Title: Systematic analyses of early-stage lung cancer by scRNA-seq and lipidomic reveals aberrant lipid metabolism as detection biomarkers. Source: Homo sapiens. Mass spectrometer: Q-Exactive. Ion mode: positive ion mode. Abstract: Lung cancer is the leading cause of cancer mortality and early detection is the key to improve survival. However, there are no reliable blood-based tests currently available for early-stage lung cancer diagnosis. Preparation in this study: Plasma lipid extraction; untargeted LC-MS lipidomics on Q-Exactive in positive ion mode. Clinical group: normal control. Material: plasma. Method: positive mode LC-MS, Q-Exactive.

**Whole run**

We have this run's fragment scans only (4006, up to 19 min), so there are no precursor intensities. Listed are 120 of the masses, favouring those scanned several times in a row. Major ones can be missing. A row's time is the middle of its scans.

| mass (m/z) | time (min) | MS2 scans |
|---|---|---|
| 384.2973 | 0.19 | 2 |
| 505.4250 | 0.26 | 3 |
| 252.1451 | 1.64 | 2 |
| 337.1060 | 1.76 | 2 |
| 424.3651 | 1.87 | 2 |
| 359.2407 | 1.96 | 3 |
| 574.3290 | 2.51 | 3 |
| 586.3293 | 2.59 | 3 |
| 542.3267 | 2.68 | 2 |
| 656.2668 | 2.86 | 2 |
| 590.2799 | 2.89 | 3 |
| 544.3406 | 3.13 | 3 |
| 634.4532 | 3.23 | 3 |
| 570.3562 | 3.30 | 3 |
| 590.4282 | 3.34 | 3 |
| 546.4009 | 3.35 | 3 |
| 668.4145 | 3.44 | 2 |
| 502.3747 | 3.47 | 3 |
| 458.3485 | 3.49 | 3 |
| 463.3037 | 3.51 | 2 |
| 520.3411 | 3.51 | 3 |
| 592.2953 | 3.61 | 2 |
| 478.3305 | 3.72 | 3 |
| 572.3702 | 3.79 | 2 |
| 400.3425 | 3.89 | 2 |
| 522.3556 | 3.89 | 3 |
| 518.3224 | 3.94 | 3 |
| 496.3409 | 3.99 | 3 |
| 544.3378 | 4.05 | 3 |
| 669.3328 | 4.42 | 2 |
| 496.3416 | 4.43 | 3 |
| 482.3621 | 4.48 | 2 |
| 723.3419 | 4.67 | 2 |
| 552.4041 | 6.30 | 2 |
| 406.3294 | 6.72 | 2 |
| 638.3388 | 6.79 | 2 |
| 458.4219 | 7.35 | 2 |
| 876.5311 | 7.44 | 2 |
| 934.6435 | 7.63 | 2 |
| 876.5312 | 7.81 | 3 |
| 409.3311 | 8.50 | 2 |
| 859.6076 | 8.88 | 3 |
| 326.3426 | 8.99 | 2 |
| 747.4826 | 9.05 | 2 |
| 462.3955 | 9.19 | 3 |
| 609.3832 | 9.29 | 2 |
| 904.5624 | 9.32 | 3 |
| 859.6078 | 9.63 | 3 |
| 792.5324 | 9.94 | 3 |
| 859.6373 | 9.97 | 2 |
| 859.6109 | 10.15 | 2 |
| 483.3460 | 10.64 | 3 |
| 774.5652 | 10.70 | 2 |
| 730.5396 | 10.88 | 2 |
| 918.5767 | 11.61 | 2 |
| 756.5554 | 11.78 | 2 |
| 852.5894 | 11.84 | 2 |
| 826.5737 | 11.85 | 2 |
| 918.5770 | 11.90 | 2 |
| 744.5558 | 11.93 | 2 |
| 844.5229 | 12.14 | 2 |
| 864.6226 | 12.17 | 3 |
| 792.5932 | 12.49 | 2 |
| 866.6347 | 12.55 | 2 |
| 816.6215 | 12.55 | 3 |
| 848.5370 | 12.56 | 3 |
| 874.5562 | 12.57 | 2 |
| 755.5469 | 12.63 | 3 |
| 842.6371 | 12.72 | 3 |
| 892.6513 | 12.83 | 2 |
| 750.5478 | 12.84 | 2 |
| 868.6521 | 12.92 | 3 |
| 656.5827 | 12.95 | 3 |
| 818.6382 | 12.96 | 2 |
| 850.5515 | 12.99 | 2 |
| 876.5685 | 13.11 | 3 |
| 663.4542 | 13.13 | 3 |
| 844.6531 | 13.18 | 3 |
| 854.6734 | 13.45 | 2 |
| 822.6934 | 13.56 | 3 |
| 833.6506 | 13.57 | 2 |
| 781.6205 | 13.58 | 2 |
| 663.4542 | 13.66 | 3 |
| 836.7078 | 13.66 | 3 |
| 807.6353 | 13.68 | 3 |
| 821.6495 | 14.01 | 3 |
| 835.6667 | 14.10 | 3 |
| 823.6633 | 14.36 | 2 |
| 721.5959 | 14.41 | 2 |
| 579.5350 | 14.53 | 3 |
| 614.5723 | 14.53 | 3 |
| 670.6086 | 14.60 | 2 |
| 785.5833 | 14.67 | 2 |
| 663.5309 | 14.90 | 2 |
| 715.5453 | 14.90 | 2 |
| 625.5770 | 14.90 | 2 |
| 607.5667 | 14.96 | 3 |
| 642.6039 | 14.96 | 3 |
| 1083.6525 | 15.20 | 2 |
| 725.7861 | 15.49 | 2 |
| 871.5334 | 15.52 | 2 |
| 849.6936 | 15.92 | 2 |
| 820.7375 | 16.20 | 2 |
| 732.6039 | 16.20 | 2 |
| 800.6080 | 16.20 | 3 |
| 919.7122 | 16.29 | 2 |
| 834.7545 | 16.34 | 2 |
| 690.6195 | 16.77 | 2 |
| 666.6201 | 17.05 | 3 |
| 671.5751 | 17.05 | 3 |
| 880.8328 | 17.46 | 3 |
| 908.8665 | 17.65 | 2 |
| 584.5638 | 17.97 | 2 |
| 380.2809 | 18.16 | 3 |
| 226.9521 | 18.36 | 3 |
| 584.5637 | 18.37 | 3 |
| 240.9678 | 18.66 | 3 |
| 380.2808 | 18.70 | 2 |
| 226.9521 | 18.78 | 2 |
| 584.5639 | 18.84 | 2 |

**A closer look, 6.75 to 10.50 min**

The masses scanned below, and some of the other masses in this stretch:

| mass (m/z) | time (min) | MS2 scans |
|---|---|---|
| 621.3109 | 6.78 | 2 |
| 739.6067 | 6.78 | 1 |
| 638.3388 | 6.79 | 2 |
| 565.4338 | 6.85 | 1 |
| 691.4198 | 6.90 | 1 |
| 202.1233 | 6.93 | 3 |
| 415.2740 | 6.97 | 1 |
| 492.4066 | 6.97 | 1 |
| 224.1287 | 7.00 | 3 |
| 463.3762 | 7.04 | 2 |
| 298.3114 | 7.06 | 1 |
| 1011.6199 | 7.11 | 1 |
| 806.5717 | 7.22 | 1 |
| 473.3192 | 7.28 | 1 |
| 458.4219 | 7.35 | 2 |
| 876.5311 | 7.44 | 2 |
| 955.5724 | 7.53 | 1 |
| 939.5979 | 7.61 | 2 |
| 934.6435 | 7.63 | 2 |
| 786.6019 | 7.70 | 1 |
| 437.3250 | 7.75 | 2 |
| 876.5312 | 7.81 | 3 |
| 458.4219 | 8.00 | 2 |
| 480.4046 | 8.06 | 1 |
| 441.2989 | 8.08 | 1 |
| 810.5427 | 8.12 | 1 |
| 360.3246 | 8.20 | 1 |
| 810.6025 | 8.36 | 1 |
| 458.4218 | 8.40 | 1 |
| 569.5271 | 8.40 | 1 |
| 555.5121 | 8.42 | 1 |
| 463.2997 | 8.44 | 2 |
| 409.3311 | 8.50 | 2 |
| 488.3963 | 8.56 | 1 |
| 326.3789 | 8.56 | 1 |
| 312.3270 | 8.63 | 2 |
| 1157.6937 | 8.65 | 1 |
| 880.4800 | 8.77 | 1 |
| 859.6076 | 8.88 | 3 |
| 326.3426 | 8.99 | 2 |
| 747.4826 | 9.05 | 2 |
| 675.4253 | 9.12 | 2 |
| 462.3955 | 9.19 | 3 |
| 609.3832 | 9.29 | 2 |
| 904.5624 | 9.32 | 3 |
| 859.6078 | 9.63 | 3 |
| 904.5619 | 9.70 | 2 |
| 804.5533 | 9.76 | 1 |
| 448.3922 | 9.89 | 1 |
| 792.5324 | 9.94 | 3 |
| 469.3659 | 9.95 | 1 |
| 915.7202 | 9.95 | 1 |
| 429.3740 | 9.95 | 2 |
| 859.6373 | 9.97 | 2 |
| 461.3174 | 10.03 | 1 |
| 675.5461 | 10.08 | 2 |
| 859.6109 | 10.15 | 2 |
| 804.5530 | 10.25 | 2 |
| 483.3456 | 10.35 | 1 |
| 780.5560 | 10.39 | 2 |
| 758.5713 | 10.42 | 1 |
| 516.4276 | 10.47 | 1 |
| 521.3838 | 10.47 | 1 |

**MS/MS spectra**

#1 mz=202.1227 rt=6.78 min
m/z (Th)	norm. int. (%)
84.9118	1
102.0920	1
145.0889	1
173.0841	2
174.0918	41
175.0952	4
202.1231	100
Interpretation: [M+H]+ of C13H15NO; best candidate, uncertain: 6-ethoxy-2,4-dimethylquinoline, CCOc1ccc2nc(C)cc(C)c2c1. (p = 0.66).
Peak formulas, by exact mass: 202.1231 = C13H16NO+ (precursor); 174.0918 = C11H12NO+
Possible structures for C13H15NO [M+H]+ (probability): 6-ethoxy-2,4-dimethylquinoline, CCOc1ccc2nc(C)cc(C)c2c1 0.66; other 0.34

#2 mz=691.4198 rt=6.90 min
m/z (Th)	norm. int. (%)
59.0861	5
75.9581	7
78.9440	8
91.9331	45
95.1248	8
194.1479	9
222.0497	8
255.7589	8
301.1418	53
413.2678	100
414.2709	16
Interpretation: C40H60NaO8+; most likely C40H60O8 as [M+Na]+. No structure assigned. This scan alone may not settle the call. (p = 0.73).
Peak formulas, by exact mass: 301.1418 = C16H22NaO4+; 59.0861 = C4H11+
Possible structures for C40H60O8 [M+Na]+ (probability): CCC(C)C(=O)c1c(O)c(CC=C(C)C)c(O)c(C(CCCCC(C)C)c2c(O)c(CC=C(C)C)c(O)c(C(O)C(C)CC)c2O)c1O (in silico) 0.13; other 0.87

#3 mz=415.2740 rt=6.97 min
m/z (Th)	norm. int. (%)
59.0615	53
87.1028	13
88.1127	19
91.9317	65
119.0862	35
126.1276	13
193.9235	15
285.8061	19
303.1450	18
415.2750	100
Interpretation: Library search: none. Formula: undetermined. Low-mass fragments fit 126.1276 C8H16N+, 119.0862 C9H11+, 88.1127 C5H14N+, 59.0615 C2H7N2+.

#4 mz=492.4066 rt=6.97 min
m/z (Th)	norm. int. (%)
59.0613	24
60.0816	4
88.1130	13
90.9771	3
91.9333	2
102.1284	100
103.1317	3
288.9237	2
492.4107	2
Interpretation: Ion formula probably C30H54NO4+. (p = 0.65).
Peak formulas, by exact mass: 492.4107 = C30H54NO4+ (precursor); 102.1284 = C6H16N+; 88.1130 = C5H14N+

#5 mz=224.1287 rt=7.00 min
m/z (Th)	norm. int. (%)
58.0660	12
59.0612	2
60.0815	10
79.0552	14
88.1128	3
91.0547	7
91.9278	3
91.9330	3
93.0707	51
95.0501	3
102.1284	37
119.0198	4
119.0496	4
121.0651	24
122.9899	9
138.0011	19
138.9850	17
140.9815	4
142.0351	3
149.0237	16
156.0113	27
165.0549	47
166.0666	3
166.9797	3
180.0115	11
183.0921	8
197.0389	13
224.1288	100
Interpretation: Ion formula probably C12H18NO3+. (p = 0.72).
Peak formulas, by exact mass: 224.1288 = C12H18NO3+ (precursor); 165.0549 = C9H9O3+; 121.0651 = C8H9O+; 119.0496 = C8H7O+; 95.0501 = C6H7O+; 93.0707 = C7H9+; 91.0547 = C7H7+; 88.1128 = C5H14N+; 79.0552 = C6H7+; 60.0815 = C3H10N+; 58.0660 = C3H8N+

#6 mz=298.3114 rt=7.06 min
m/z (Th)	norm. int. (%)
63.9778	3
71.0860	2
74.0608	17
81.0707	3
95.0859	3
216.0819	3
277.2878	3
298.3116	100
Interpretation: Composition C19H40NO+; not identified further. (p = 0.96).
Peak formulas, by exact mass: 298.3116 = C19H40NO+ (precursor); 95.0859 = C7H11+; 81.0707 = C6H9+; 74.0608 = C3H8NO+; 71.0860 = C5H11+

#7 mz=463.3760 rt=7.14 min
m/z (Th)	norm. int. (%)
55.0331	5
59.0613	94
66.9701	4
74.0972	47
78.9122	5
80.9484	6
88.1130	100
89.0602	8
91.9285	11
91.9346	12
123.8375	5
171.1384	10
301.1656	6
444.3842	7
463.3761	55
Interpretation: Composition C27H52NaO4+; not identified further. Another ion of the same compound would help confirm this. Much of the strong signal is not assigned to this ion.

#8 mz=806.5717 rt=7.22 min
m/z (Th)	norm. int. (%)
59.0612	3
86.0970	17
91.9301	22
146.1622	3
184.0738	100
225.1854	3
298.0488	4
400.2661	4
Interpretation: [M+H]+ of PC 38:6, C46H80NO8P (rule-based lipid annotation).
Peak formulas, by exact mass: 184.0738 = C5H15NO4P+; 86.0970 = C5H12N+

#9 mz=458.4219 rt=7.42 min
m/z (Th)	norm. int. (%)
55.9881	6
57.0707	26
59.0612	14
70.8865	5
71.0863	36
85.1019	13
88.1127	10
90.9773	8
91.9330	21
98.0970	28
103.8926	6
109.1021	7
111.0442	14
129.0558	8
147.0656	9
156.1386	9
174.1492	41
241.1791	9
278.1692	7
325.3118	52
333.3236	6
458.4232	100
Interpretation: Composition C27H56NO4+; not identified further. (p = 0.97). Class: Fatty Acyls.
Peak formulas, by exact mass: 458.4232 = C27H56NO4+ (precursor); 325.3118 = C21H41O2+; 241.1791 = C14H25O3+; 174.1492 = C9H20NO2+; 156.1386 = C9H18NO+; 147.0656 = C6H11O4+; 129.0558 = C6H9O3+; 111.0442 = C6H7O2+; 109.1021 = C8H13+; 98.0970 = C6H12N+; 88.1127 = C5H14N+; 85.1019 = C6H13+; 71.0863 = C5H11+; 57.0707 = C4H9+
Possible structures for C27H55NO4 [M+H]+ (probability): CCCCCCCCCCCCCCCCCC(=O)OC(C)CN(CC(C)O)CC(C)O (in silico) 0.12; other 0.88

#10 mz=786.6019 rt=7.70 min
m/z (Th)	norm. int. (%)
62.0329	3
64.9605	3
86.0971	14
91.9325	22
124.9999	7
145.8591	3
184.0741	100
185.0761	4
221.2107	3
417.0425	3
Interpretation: Level 3: PC 36:2 | C44H84NO8P | [M+H]+. Only the total of carbons and double bonds is known.
Peak formulas, by exact mass: 184.0741 = C5H15NO4P+; 124.9999 = C2H6O4P+; 86.0971 = C5H12N+

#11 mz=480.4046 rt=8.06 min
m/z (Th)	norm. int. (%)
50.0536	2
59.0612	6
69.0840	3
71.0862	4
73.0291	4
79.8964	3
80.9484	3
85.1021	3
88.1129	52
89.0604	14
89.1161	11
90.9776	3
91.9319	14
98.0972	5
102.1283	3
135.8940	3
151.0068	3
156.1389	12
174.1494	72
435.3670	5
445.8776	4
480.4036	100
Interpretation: Composition C27H55NNaO4+; not identified further. Another ion of the same compound would help confirm this. (p = 0.95).
Peak formulas, by exact mass: 480.4036 = C27H55NNaO4+ (precursor); 174.1494 = C9H20NO2+; 156.1389 = C9H18NO+; 102.1283 = C6H16N+; 98.0972 = C6H12N+; 88.1129 = C5H14N+; 85.1021 = C6H13+; 73.0291 = C3H5O2+; 71.0862 = C5H11+

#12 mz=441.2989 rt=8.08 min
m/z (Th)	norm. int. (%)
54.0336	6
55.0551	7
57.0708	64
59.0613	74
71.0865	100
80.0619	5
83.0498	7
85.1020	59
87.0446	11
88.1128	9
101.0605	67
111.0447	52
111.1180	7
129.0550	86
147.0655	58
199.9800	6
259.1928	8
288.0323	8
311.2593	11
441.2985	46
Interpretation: Composition C26H42NaO4+; not identified further. Another ion of the same compound would help confirm this. (p = 0.92).
Peak formulas, by exact mass: 441.2985 = C26H42NaO4+ (precursor); 259.1928 = C14H27O4+; 147.0655 = C6H11O4+; 129.0550 = C6H9O3+; 111.1180 = C8H15+; 111.0447 = C6H7O2+; 101.0605 = C5H9O2+; 87.0446 = C4H7O2+; 85.1020 = C6H13+; 83.0498 = C5H7O+; 71.0865 = C5H11+; 57.0708 = C4H9+; 55.0551 = C4H7+

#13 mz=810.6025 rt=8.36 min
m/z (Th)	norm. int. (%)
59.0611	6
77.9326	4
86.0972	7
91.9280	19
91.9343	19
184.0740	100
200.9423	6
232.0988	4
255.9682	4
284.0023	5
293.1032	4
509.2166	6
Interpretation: Lipid: PC 38:4 (C46H84NO8P, [M+H]+).
Peak formulas, by exact mass: 232.0988 = C13H14NO3+; 184.0740 = C5H15NO4P+; 86.0972 = C5H12N+

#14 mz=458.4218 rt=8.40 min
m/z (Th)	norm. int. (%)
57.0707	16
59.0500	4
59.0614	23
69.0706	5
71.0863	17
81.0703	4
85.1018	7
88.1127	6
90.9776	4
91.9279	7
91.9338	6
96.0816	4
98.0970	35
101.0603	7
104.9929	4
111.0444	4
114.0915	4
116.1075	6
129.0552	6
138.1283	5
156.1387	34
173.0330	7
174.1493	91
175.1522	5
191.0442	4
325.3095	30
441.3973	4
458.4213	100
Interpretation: Composition C27H56NO4+; not identified further. (p = 0.97). Class: Fatty Acyls.
Peak formulas, by exact mass: 458.4213 = C27H56NO4+ (precursor); 441.3973 = C27H53O4+; 325.3095 = C21H41O2+; 174.1493 = C9H20NO2+; 156.1387 = C9H18NO+; 138.1283 = C9H16N+; 129.0552 = C6H9O3+; 116.1075 = C6H14NO+; 114.0915 = C6H12NO+; 111.0444 = C6H7O2+; 101.0603 = C5H9O2+; 98.0970 = C6H12N+; 96.0816 = C6H10N+; 88.1127 = C5H14N+; 85.1018 = C6H13+; 81.0703 = C6H9+; 71.0863 = C5H11+; 69.0706 = C5H9+; 59.0500 = C3H7O+; 57.0707 = C4H9+
Possible structures for C27H55NO4 [M+H]+ (probability): CCCCCCCCCCCCCCCCCC(=O)OC(C)CN(CC(C)O)CC(C)O (in silico) 0.12; other 0.88

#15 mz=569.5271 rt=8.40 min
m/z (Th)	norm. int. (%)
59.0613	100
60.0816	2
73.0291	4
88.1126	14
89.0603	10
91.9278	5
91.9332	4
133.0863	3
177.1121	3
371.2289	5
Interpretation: Composition C34H69N2O4+; not identified further. Another ion of the same compound would help confirm this. (p = 0.91).
Peak formulas, by exact mass: 88.1126 = C5H14N+; 59.0613 = C2H7N2+

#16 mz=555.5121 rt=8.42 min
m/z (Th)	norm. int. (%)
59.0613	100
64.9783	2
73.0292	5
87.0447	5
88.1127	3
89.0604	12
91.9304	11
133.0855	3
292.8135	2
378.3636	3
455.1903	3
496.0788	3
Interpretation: Ion formula probably C33H67N2O4+. Another ion of the same compound would help confirm this. (p = 0.54).
Peak formulas, by exact mass: 87.0447 = C4H7O2+; 73.0292 = C3H5O2+; 59.0613 = C2H7N2+

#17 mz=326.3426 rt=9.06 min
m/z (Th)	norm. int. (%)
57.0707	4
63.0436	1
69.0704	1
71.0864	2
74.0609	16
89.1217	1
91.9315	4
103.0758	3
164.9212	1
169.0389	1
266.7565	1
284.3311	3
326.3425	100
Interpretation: C21H44NO+; most likely C21H43NO as [M+H]+. No structure assigned. (p = 0.94).
Peak formulas, by exact mass: 326.3425 = C21H44NO+ (precursor); 284.3311 = C19H42N+; 74.0609 = C3H8NO+; 71.0864 = C5H11+; 69.0704 = C5H9+; 57.0707 = C4H9+
Possible structures for C21H43NO [M+H]+ (probability): N-methyl-N-octadecylacetamide, CCCCCCCCCCCCCCCCCCN(C)C(C)=O 0.48; other 0.52

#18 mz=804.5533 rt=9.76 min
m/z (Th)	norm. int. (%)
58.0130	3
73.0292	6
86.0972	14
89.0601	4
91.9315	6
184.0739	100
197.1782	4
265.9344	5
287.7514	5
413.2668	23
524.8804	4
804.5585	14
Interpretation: [M+H]+ of PC 38:7, C46H78NO8P (rule-based lipid annotation). Only the total of carbons and double bonds is known.
Peak formulas, by exact mass: 804.5585 = C46H79NO8P+ (precursor); 413.2668 = C19H42O7P+; 184.0739 = C5H15NO4P+; 86.0972 = C5H12N+; 73.0292 = C3H5O2+

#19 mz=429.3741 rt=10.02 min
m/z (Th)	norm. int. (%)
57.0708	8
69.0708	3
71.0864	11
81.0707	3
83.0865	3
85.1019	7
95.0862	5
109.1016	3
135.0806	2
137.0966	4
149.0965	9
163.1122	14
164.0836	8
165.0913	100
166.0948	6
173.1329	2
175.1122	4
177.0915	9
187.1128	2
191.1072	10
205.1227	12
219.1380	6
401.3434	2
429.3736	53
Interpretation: Composition C29H49O2+; not identified further. (p = 0.99).
Peak formulas, by exact mass: 429.3736 = C29H49O2+ (precursor); 219.1380 = C14H19O2+; 205.1227 = C13H17O2+; 191.1072 = C12H15O2+; 177.0915 = C11H13O2+; 175.1122 = C12H15O+; 165.0913 = C10H13O2+; 163.1122 = C11H15O+; 149.0965 = C10H13O+; 137.0966 = C9H13O+; 95.0862 = C7H11+; 85.1019 = C6H13+; 71.0864 = C5H11+; 57.0708 = C4H9+
Possible structures (probability): Cc1c(C)c2c(c(C)c1O)C=CC(C)(CCCC(C)CCCC(C)CCCC(C)C)O2 as [M+H]+ 0.12; Tocopherylquinone, CC1=C(C)C(=O)C(CCC(C)(O)CCCC(C)CCCC(C)CCCC(C)C)=C(C)C1=O as [M+H-H2O]+ 0.09; Cc1c(C)c2c(c(C)c1O)CCC(C)(CCCC(C)CCCC(C)CCCC(C)(C)O)O2 as [M+H-H2O]+ 0.04; 13-hydroxy-alpha-tocopherol, Cc1c(C)c2c(c(C)c1O)CCC(C)(CCCC(C)CCCC(C)CCCC(C)CO)O2 as [M+H-H2O]+ 0.03; other 0.72

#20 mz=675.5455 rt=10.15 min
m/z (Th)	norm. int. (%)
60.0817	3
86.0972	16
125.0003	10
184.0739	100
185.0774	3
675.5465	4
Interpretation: SM 32:1;O2, C37H75N2O6P, [M+H]+; sphingomyelin by its class-specific fragments.
Peak formulas, by exact mass: 675.5465 = C37H76N2O6P+ (precursor); 184.0739 = C5H15NO4P+; 125.0003 = C2H6O4P+; 86.0972 = C5H12N+

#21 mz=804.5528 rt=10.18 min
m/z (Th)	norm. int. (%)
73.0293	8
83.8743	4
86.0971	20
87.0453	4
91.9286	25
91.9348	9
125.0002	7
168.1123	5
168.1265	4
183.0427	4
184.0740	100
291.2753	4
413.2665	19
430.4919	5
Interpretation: Fragments are those of a phosphatidylcholine. Mass fits PC 38:7, C46H78NO8P, as [M+H]+. Only the total of carbons and double bonds is known.
Peak formulas, by exact mass: 413.2665 = C19H42O7P+; 184.0740 = C5H15NO4P+; 183.0427 = C5H12O5P+; 125.0002 = C2H6O4P+; 86.0971 = C5H12N+; 73.0293 = C3H5O2+

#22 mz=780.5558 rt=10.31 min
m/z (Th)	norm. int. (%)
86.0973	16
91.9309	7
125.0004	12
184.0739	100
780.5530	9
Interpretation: phosphatidylcholine; PC 36:5; C44H78NO8P; [M+H]+. Sum composition; the individual chains are not resolved.
Peak formulas, by exact mass: 780.5530 = C44H79NO8P+ (precursor); 184.0739 = C5H15NO4P+; 125.0004 = C2H6O4P+; 86.0973 = C5H12N+

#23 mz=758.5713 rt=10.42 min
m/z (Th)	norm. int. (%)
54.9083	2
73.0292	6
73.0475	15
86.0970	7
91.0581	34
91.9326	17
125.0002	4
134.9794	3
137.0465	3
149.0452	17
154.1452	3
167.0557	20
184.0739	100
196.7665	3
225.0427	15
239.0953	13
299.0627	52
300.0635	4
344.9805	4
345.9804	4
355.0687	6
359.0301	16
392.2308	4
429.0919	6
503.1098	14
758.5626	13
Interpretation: Fragments are those of a phosphatidylcholine. Mass fits PC 34:2, C42H80NO8P, as [M+H]+.
Peak formulas, by exact mass: 184.0739 = C5H15NO4P+; 149.0452 = C5H9O5+; 86.0970 = C5H12N+; 73.0292 = C3H5O2+

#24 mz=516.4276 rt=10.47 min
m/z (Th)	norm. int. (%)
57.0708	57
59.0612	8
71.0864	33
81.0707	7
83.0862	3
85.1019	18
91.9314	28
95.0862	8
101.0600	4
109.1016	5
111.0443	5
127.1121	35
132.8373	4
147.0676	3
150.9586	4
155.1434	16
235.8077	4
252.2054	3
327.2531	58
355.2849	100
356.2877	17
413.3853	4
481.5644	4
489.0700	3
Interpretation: C29H58NO6+; most likely C29H54O6 as [M+NH4]+. No structure assigned. (p = 0.96).
Peak formulas, by exact mass: 355.2849 = C21H39O4+; 327.2531 = C19H35O4+; 155.1434 = C10H19O+; 127.1121 = C8H15O+; 111.0443 = C6H7O2+; 109.1016 = C8H13+; 95.0862 = C7H11+; 85.1019 = C6H13+; 81.0707 = C6H9+; 71.0864 = C5H11+; 57.0708 = C4H9+

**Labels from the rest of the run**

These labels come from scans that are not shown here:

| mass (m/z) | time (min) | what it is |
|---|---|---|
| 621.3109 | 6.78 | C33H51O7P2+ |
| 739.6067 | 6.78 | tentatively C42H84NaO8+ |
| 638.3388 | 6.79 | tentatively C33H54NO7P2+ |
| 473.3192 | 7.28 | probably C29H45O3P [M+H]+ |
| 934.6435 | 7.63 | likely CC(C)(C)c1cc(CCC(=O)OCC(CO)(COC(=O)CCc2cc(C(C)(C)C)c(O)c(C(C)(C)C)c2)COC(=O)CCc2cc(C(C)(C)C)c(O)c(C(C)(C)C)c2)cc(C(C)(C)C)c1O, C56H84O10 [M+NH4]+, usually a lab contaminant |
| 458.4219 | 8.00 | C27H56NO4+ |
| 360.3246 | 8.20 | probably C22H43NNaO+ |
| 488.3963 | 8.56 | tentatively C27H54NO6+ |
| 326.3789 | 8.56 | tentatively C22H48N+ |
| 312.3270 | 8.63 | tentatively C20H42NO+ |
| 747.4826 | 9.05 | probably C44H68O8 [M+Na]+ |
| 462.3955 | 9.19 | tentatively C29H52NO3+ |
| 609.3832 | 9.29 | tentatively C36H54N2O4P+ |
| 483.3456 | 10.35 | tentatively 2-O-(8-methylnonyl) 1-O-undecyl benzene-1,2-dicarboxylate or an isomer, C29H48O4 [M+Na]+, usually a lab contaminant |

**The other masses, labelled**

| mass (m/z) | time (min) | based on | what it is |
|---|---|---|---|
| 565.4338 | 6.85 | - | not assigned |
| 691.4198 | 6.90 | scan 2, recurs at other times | probably C40H60O8 [M+Na]+ (perhaps background, or a peak's tail) |
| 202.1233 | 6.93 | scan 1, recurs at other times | tentatively 6-ethoxy-2,4-dimethylquinoline, C13H15NO [M+H]+ (perhaps background, or a peak's tail) |
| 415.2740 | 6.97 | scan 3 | not assigned |
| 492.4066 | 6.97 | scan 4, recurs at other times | tentatively C30H54NO4+ (perhaps background, or a peak's tail) |
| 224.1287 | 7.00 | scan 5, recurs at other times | tentatively C12H18NO3+ (perhaps background, or a peak's tail) |
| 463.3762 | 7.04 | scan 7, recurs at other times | probably C27H52NaO4+ (the spectrum may be mixed) (perhaps background, or a peak's tail) |
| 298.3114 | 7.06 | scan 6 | C19H40NO+ |
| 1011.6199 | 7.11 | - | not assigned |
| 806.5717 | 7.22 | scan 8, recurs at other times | PC 38:6, C46H80NO8P [M+H]+ (perhaps background, or a peak's tail) |
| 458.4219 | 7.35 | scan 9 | C27H56NO4+ |
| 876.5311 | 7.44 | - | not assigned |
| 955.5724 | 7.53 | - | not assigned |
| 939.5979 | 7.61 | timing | probably [M+Na]+ of the molecule that gives 934.6435 (C56H84O10), usually a lab contaminant |
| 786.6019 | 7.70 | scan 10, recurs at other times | PC 36:2, C44H84NO8P [M+H]+ (perhaps background, or a peak's tail) |
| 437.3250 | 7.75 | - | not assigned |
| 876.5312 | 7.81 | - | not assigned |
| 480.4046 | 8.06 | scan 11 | probably C27H55NNaO4+ |
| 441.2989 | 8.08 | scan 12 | probably C26H42NaO4+ |
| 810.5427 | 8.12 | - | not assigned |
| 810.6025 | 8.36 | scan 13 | PC 38:4, C46H84NO8P [M+H]+ |
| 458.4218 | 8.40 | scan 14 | C27H56NO4+ |
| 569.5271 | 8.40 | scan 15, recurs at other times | probably C34H69N2O4+ (perhaps background, or a peak's tail) |
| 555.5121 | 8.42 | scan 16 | tentatively C33H67N2O4+ |
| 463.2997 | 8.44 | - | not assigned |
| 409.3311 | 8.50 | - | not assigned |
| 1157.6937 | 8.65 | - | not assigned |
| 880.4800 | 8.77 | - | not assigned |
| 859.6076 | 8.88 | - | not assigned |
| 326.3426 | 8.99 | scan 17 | probably C21H43NO [M+H]+ |
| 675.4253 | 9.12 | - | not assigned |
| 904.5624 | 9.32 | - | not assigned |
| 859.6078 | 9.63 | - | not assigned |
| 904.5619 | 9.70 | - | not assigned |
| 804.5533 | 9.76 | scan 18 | PC 38:7, C46H78NO8P [M+H]+ |
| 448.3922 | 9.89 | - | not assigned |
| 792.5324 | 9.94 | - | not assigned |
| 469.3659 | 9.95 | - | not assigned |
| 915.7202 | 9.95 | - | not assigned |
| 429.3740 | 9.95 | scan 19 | C29H49O2+ |
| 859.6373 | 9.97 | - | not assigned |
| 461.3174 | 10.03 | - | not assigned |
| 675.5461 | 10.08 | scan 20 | SM 32:1;O2, C37H75N2O6P [M+H]+ |
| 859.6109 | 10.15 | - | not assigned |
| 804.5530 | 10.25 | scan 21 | PC 38:7, C46H78NO8P [M+H]+ |
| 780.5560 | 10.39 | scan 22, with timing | PC 36:5, C44H78NO8P [M+H]+, though it may just be [M+Na]+ of the molecule that gives 758.5713 (PC 34:2) |
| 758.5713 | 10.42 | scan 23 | PC 34:2, C42H80NO8P [M+H]+ |
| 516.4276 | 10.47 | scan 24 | probably C29H54O6 [M+NH4]+ |
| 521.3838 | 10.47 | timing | probably [M+Na]+ of the molecule that gives 516.4276 (C29H54O6) |

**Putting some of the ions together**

- At 7.63 min, 2 masses probably come from one molecule, likely CC(C)(C)c1cc(CCC(=O)OCC(CO)(COC(=O)CCc2cc(C(C)(C)C)c(O)c(C(C)(C)C)c2)COC(=O)CCc2cc(C(C)(C)C)c(O)c(C(C)(C)C)c2)cc(C(C)(C)C)c1O (C56H84O10), usually a lab contaminant: 934.6435 [M+NH4]+ and 939.5979 [M+Na]+.
- At 10.47 min, 2 masses probably come from one molecule, C29H54O6: 516.4276 [M+NH4]+ and 521.3838 [M+Na]+.